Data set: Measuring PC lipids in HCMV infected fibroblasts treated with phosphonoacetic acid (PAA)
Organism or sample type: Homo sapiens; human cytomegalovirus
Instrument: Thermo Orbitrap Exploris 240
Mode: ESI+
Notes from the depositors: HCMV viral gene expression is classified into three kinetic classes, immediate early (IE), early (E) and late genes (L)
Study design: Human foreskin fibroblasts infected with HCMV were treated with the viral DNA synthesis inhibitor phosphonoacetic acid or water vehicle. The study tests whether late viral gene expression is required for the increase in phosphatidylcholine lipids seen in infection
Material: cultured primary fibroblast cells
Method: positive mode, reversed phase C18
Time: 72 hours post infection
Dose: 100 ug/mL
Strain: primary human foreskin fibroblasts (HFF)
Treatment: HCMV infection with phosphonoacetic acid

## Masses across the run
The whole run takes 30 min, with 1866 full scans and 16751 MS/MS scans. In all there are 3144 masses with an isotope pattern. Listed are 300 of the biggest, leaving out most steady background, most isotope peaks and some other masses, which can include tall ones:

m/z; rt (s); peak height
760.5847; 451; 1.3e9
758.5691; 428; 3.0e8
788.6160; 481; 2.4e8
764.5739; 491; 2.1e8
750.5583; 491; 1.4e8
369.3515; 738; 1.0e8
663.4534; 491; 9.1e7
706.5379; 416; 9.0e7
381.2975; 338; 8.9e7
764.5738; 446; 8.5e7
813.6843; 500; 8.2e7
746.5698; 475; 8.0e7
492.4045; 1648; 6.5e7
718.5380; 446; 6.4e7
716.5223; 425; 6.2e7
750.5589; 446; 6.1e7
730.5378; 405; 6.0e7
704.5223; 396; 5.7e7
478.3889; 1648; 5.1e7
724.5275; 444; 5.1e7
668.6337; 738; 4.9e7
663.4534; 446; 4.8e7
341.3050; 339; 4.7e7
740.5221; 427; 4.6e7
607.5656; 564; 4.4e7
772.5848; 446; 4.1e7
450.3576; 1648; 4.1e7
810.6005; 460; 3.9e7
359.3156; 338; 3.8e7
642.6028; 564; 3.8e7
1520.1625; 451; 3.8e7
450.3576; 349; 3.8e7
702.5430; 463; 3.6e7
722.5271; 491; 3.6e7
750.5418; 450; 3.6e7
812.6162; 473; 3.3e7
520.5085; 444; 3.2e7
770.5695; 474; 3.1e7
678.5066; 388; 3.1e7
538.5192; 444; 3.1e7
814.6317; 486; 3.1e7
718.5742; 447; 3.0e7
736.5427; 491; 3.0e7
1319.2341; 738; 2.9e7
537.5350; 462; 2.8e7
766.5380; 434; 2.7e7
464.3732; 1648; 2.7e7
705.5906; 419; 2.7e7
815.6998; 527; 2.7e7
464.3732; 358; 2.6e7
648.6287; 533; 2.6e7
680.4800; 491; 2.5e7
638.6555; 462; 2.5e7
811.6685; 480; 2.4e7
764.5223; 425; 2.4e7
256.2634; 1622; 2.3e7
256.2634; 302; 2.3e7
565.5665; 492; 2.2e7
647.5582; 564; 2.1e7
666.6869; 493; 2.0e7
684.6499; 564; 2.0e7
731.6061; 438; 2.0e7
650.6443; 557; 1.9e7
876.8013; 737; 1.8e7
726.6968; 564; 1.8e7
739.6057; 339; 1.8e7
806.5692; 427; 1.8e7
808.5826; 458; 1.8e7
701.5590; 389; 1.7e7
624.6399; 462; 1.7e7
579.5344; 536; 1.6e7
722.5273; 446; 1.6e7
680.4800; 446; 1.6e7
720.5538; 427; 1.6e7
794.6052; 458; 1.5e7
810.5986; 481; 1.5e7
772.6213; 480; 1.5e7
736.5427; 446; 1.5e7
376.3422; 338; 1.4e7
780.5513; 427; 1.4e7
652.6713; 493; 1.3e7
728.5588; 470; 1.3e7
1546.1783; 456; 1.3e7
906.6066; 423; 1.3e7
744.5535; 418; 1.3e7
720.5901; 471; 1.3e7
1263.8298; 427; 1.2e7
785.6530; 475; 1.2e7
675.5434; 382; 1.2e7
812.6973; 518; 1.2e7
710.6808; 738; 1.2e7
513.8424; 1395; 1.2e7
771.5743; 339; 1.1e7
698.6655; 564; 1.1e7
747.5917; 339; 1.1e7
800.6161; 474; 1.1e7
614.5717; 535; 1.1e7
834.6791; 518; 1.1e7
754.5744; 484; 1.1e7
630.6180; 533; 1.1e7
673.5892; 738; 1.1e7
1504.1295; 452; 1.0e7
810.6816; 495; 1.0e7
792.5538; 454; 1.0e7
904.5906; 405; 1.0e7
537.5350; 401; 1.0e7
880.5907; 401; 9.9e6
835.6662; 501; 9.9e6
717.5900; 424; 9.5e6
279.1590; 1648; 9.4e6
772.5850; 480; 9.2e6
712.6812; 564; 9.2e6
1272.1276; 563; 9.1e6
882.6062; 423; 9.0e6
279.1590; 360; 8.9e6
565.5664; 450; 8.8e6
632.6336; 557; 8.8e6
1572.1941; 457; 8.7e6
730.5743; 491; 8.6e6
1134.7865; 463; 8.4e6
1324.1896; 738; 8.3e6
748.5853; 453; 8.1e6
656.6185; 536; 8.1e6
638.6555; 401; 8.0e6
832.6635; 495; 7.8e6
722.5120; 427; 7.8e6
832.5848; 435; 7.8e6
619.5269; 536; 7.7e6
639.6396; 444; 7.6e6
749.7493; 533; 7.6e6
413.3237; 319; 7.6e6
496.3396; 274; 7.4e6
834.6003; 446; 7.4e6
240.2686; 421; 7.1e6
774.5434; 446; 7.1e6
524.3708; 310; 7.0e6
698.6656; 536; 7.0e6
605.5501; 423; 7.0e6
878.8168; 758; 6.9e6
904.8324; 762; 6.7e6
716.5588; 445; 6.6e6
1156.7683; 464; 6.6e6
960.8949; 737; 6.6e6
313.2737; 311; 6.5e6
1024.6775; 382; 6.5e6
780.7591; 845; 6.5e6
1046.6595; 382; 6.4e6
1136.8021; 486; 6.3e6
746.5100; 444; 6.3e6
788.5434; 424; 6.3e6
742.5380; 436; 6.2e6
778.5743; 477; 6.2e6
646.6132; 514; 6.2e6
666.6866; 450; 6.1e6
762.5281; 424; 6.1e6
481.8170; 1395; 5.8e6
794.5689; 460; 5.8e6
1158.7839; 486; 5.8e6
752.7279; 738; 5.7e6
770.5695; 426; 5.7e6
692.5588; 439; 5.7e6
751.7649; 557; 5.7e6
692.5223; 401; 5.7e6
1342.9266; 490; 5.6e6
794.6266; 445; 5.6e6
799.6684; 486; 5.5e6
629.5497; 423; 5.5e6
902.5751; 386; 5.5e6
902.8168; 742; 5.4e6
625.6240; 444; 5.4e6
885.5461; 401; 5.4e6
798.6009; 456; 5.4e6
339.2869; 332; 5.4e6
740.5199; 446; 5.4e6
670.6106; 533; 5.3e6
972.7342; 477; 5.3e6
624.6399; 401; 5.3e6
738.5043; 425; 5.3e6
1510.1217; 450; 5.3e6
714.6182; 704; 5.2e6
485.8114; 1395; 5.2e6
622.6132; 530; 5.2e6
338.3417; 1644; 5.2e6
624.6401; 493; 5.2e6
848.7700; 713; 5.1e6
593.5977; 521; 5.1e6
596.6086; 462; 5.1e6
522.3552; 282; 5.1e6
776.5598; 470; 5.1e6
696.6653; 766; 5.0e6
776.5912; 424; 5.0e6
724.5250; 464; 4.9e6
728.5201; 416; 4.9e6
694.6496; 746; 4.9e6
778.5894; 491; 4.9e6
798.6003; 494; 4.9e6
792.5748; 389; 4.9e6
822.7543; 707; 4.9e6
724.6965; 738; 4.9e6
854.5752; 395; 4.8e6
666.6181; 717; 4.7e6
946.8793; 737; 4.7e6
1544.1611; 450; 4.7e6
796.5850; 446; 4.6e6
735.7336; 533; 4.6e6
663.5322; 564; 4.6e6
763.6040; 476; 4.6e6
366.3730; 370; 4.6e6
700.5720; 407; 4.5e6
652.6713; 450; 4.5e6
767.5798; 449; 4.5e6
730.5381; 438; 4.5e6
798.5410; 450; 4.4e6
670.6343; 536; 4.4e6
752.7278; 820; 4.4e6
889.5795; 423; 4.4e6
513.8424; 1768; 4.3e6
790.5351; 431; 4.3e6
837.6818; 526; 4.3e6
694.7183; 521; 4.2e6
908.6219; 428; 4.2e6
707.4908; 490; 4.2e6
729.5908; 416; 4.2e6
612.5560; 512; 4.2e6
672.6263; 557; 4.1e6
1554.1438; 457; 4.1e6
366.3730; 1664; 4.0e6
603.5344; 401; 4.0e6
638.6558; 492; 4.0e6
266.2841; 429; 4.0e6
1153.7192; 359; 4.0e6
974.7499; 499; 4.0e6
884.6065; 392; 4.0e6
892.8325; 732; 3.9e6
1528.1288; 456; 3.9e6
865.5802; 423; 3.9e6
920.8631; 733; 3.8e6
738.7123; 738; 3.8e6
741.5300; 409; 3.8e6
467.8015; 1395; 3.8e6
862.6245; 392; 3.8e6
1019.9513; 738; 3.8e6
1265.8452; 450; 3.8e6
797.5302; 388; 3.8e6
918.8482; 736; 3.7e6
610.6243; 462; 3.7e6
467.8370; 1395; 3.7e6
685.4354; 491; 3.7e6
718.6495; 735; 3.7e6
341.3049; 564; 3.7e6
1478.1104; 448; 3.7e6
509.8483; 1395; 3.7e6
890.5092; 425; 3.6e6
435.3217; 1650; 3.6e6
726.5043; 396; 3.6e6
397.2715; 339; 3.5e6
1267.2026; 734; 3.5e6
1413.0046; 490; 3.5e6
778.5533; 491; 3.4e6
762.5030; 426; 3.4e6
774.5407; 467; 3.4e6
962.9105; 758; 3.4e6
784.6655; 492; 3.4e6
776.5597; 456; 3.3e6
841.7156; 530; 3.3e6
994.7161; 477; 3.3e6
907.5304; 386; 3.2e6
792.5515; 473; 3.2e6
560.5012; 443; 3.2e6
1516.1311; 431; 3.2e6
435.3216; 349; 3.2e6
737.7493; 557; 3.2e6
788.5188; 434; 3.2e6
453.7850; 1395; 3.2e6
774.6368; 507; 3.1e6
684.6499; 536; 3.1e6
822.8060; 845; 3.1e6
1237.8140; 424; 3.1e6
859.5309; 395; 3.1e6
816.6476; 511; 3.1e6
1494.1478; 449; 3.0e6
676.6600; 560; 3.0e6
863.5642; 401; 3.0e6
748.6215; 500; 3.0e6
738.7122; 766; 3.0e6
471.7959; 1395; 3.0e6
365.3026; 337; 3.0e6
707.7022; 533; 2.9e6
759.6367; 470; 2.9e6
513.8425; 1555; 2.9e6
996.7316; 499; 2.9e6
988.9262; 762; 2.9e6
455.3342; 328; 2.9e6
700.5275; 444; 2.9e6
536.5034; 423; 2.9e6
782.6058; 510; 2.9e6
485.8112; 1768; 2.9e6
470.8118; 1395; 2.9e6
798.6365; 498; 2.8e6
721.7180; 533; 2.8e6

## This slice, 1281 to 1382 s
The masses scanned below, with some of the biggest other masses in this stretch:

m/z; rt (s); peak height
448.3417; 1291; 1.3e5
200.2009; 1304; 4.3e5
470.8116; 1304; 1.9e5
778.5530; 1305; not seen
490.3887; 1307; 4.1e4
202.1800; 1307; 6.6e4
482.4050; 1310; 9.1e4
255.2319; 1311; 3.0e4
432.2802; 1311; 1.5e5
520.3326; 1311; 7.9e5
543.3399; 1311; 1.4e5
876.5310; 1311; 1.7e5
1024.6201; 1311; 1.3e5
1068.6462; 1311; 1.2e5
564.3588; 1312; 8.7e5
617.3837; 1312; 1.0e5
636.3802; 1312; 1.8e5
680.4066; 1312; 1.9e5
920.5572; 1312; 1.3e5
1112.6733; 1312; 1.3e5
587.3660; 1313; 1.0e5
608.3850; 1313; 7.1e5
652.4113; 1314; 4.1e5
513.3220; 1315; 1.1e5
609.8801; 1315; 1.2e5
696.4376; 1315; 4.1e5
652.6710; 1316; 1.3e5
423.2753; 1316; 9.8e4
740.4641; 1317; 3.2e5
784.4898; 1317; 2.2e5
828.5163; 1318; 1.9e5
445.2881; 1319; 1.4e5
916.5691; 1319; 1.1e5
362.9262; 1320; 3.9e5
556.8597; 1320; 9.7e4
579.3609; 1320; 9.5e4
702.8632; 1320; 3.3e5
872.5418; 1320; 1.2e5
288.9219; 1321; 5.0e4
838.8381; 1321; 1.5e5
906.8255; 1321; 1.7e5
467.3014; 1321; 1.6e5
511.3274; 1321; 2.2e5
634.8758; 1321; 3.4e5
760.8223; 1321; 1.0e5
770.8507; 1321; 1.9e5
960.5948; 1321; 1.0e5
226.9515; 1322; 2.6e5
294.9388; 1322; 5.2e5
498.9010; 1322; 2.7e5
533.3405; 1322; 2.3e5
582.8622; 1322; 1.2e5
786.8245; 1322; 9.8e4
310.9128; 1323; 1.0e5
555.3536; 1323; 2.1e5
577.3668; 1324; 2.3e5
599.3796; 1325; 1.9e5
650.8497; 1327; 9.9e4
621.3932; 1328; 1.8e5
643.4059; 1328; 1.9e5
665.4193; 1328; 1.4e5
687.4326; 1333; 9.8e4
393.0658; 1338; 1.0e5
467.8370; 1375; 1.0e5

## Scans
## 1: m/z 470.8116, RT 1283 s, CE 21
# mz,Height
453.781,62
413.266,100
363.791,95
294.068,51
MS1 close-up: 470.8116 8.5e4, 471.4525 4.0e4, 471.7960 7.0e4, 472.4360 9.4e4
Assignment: Reads as inorganic or metal-containing ion. A better scan would help confirm this.

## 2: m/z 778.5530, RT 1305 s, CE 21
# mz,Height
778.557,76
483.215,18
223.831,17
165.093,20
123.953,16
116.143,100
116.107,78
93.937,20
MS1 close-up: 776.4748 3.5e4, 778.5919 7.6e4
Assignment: Unknown.

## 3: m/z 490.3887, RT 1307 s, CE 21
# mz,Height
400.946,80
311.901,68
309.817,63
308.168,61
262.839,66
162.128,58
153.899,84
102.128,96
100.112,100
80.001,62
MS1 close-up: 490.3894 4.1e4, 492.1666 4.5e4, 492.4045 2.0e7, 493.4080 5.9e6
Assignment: Tentative composition C30H52NO4+. Some main peaks are unassigned, so the spectrum may be mixed.

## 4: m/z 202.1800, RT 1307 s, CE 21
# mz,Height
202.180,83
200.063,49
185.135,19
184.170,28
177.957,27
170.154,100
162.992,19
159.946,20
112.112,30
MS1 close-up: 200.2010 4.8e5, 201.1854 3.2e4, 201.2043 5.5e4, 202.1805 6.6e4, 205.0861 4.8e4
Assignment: Ion formula C11H24NO2+; adduct and structure open. A better scan would help confirm this.
Peaks: 112.112 C7H14N+ loss of C4H10O2 | 170.154 C10H20NO+ loss of CH4O | 184.170 C11H22NO+ loss of H2O | 202.180 C11H24NO2+ (precursor)

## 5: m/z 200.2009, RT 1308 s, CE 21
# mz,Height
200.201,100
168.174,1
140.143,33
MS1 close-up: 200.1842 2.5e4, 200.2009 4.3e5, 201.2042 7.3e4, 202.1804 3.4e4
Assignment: Likely formula C12H25NO ([M+H]+, ion C12H26NO+).
Peaks: 140.143 C9H18N+ loss of C3H8O | 200.201 C12H26NO+ (precursor)

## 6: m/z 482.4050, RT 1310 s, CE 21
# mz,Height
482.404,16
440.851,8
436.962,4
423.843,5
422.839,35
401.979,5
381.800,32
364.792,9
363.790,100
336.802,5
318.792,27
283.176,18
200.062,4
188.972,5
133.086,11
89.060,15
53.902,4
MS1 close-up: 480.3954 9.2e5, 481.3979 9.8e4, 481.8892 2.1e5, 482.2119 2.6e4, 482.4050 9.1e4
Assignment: Tentative composition C25H56NO7+. The call may need more than this one scan. Some main peaks are unassigned, so the spectrum may be mixed. The spectrum may be mixed.

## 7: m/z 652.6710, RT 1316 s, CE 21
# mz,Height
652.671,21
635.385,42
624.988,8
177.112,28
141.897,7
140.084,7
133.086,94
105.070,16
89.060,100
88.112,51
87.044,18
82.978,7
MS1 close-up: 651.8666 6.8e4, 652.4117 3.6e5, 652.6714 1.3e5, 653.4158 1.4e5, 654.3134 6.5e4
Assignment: No annotation. The spectrum may be mixed.

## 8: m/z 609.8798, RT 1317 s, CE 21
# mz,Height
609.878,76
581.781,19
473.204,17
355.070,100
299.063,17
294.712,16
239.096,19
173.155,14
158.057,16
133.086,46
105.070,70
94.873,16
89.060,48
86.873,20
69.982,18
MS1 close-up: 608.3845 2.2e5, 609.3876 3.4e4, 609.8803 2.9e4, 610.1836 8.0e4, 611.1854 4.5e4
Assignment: Unassigned. The spectrum may be mixed.

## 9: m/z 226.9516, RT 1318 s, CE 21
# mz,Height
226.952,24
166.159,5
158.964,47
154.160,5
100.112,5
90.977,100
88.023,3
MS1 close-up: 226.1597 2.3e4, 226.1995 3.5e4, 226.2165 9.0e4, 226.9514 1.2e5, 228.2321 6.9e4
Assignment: Reads as salt cluster ion.

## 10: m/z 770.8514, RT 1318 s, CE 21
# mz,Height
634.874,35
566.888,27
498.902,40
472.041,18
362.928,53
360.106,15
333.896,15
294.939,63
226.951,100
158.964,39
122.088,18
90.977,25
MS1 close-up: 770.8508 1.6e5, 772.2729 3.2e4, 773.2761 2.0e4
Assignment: Reads as salt cluster ion.

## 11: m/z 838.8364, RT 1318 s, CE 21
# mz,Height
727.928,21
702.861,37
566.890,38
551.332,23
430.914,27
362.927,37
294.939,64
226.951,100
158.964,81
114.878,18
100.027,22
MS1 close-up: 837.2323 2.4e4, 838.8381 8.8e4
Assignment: Reads as salt cluster ion.

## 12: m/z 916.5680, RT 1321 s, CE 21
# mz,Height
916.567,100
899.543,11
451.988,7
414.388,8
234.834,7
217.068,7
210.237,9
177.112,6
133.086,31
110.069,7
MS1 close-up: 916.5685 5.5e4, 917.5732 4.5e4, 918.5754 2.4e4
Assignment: Likely OCCOCCOCCOCCOCCOCCOCCOCCOCCOCCOCCOCCOCCOCCOCCOCCOCCOCCOCCOCCO (C40H82O21, [M+NH4]+).
Ranked candidates for C40H82O21 [M+NH4]+: OCCOCCOCCOCCOCCOCCOCCOCCOCCOCCOCCOCCOCCOCCOCCOCCOCCOCCOCCOCCO: 0.72 | not listed: 0.28
Peaks: 133.086 C6H13O3+ from *CCOCCOCCO | 177.112 C8H17O4+ from *CCOCCOCCOCCO | 899.543 C40H83O21+ loss of NH3 | 916.567 C40H86NO21+ (precursor)

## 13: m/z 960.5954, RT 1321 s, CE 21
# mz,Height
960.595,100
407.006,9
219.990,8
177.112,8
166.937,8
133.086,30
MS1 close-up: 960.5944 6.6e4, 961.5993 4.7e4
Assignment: Tentatively OCCOCCOCCOCCOCCOCCOCCOCCOCCOCCOCCOCCOCCOCCOCCOCCOCCOCCOCCOCCOCCO (C42H86O22, [M+NH4]+).
Ranked candidates for C42H86O22 [M+NH4]+: OCCOCCOCCOCCOCCOCCOCCOCCOCCOCCOCCOCCOCCOCCOCCOCCOCCOCCOCCOCCOCCO: 0.55 | not listed: 0.45
Peaks: 133.086 C6H13O3+ | 177.112 C8H17O4+ | 960.595 C42H90NO22+ (precursor)

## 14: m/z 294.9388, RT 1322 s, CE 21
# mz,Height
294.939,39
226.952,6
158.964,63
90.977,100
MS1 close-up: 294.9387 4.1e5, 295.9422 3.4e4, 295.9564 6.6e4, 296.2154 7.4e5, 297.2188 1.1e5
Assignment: Reads as salt cluster ion.

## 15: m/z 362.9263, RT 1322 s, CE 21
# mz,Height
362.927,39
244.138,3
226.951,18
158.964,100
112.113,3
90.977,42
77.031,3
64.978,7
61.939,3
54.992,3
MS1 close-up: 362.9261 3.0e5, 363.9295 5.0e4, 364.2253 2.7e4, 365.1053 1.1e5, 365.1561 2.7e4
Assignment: Reads as salt cluster ion.

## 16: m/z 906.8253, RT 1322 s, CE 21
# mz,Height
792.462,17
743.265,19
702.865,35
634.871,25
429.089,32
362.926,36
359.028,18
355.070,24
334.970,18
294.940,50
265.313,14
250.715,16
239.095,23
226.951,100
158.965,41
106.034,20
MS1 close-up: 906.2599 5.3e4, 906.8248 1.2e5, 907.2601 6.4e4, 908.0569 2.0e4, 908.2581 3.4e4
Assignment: Reads as salt cluster ion. A better scan would help confirm this.

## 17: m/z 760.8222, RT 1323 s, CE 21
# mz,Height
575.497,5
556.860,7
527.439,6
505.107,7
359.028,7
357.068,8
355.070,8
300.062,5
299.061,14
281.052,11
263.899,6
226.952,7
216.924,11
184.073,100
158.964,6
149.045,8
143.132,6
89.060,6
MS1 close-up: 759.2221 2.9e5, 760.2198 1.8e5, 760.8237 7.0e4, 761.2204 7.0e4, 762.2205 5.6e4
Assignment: No confident match or formula. The spectrum may be mixed.

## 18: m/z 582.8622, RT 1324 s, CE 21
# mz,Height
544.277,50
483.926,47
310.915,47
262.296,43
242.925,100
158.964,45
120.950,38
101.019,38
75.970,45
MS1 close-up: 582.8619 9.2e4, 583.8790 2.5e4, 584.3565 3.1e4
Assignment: Reads as inorganic or metal-containing ion.

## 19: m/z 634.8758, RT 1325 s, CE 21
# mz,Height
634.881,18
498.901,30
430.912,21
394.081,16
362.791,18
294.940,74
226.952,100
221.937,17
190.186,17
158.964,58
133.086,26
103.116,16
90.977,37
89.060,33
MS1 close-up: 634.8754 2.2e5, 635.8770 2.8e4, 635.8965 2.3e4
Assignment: Reads as salt cluster ion.

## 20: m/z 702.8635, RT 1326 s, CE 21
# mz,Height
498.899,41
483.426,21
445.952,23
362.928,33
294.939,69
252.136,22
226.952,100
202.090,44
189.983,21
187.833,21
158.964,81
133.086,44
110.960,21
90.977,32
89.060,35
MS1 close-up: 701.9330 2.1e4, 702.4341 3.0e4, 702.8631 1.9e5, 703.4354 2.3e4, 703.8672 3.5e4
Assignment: Reads as salt cluster ion.

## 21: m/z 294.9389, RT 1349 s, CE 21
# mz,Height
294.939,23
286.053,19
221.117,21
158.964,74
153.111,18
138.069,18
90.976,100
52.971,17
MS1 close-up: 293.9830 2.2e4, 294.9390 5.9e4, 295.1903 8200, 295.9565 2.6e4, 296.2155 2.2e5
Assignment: Reads as salt cluster ion.

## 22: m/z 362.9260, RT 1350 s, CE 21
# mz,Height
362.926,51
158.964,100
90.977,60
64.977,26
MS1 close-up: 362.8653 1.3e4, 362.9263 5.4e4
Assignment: Reads as salt cluster ion.

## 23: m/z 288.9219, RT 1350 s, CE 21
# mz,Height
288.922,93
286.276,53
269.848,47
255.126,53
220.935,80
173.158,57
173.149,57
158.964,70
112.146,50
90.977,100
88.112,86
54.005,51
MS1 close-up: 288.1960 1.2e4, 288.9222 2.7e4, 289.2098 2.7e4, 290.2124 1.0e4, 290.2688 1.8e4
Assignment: Reads as inorganic or metal-containing ion. A better scan would help confirm this. The spectrum may be mixed.

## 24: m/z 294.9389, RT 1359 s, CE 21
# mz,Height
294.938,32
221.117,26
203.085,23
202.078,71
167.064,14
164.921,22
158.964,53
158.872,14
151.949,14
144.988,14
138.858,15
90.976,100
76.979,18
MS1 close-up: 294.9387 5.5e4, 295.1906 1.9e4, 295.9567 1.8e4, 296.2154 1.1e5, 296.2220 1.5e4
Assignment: Reads as salt cluster ion.

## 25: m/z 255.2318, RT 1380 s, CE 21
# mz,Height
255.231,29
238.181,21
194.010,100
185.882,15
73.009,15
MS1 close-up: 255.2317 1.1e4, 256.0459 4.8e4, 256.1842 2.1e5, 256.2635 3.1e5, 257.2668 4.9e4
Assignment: Tentative composition C16H31O2+. Some main peaks are unassigned, so the spectrum may be mixed.

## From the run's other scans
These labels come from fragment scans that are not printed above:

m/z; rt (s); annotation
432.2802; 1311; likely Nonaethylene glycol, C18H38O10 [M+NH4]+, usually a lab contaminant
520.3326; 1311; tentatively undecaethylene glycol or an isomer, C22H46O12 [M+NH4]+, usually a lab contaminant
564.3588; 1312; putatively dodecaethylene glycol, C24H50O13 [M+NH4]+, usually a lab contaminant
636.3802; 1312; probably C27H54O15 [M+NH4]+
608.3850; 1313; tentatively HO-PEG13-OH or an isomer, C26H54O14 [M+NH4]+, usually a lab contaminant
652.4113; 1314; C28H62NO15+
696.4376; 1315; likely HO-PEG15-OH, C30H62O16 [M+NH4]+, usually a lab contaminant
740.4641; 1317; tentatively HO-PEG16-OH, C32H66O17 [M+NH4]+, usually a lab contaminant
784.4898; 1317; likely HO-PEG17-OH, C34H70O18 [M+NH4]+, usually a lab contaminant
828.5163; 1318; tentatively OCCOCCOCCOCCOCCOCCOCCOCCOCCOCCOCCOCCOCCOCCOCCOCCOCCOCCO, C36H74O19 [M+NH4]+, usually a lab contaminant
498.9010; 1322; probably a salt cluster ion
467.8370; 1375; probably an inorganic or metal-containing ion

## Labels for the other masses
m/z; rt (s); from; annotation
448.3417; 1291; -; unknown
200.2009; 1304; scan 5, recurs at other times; probably C12H25NO [M+H]+ (perhaps background, or a peak's tail)
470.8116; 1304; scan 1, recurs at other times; probably an inorganic or metal-containing ion (perhaps background, or a peak's tail)
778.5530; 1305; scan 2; unknown
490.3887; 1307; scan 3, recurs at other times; tentatively C30H52NO4+ (the spectrum may be mixed) (perhaps background, or a peak's tail)
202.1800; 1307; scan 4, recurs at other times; probably C11H24NO2+ (perhaps background, or a peak's tail)
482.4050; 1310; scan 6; tentatively C25H56NO7+ (the spectrum may be mixed)
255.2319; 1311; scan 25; tentatively C16H31O2+ (the spectrum may be mixed)
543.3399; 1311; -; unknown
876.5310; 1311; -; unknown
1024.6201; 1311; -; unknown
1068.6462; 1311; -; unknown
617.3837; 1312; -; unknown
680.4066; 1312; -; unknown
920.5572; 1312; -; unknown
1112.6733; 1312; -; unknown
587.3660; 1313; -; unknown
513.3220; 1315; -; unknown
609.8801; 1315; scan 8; unknown
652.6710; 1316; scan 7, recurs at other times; unknown (perhaps background, or a peak's tail)
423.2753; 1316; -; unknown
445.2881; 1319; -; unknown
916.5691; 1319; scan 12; likely OCCOCCOCCOCCOCCOCCOCCOCCOCCOCCOCCOCCOCCOCCOCCOCCOCCOCCOCCOCCO, C40H82O21 [M+NH4]+, usually a lab contaminant
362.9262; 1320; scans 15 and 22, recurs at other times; probably a salt cluster ion (perhaps background, or a peak's tail)
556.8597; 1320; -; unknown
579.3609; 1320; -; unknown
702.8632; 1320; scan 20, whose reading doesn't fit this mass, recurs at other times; unknown (perhaps background, or a peak's tail)
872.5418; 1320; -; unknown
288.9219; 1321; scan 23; probably an inorganic or metal-containing ion
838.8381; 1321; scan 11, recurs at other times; probably a salt cluster ion (perhaps background, or a peak's tail)
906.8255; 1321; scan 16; probably a salt cluster ion
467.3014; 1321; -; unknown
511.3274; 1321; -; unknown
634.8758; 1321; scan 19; probably a salt cluster ion
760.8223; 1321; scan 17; unknown
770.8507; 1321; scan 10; probably a salt cluster ion
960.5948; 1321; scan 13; tentatively OCCOCCOCCOCCOCCOCCOCCOCCOCCOCCOCCOCCOCCOCCOCCOCCOCCOCCOCCOCCOCCO, C42H86O22 [M+NH4]+, usually a lab contaminant
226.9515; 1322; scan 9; probably a salt cluster ion
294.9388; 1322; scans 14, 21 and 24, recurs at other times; probably a salt cluster ion (perhaps background, or a peak's tail)
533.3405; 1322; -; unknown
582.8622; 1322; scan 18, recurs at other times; probably an inorganic or metal-containing ion (perhaps background, or a peak's tail)
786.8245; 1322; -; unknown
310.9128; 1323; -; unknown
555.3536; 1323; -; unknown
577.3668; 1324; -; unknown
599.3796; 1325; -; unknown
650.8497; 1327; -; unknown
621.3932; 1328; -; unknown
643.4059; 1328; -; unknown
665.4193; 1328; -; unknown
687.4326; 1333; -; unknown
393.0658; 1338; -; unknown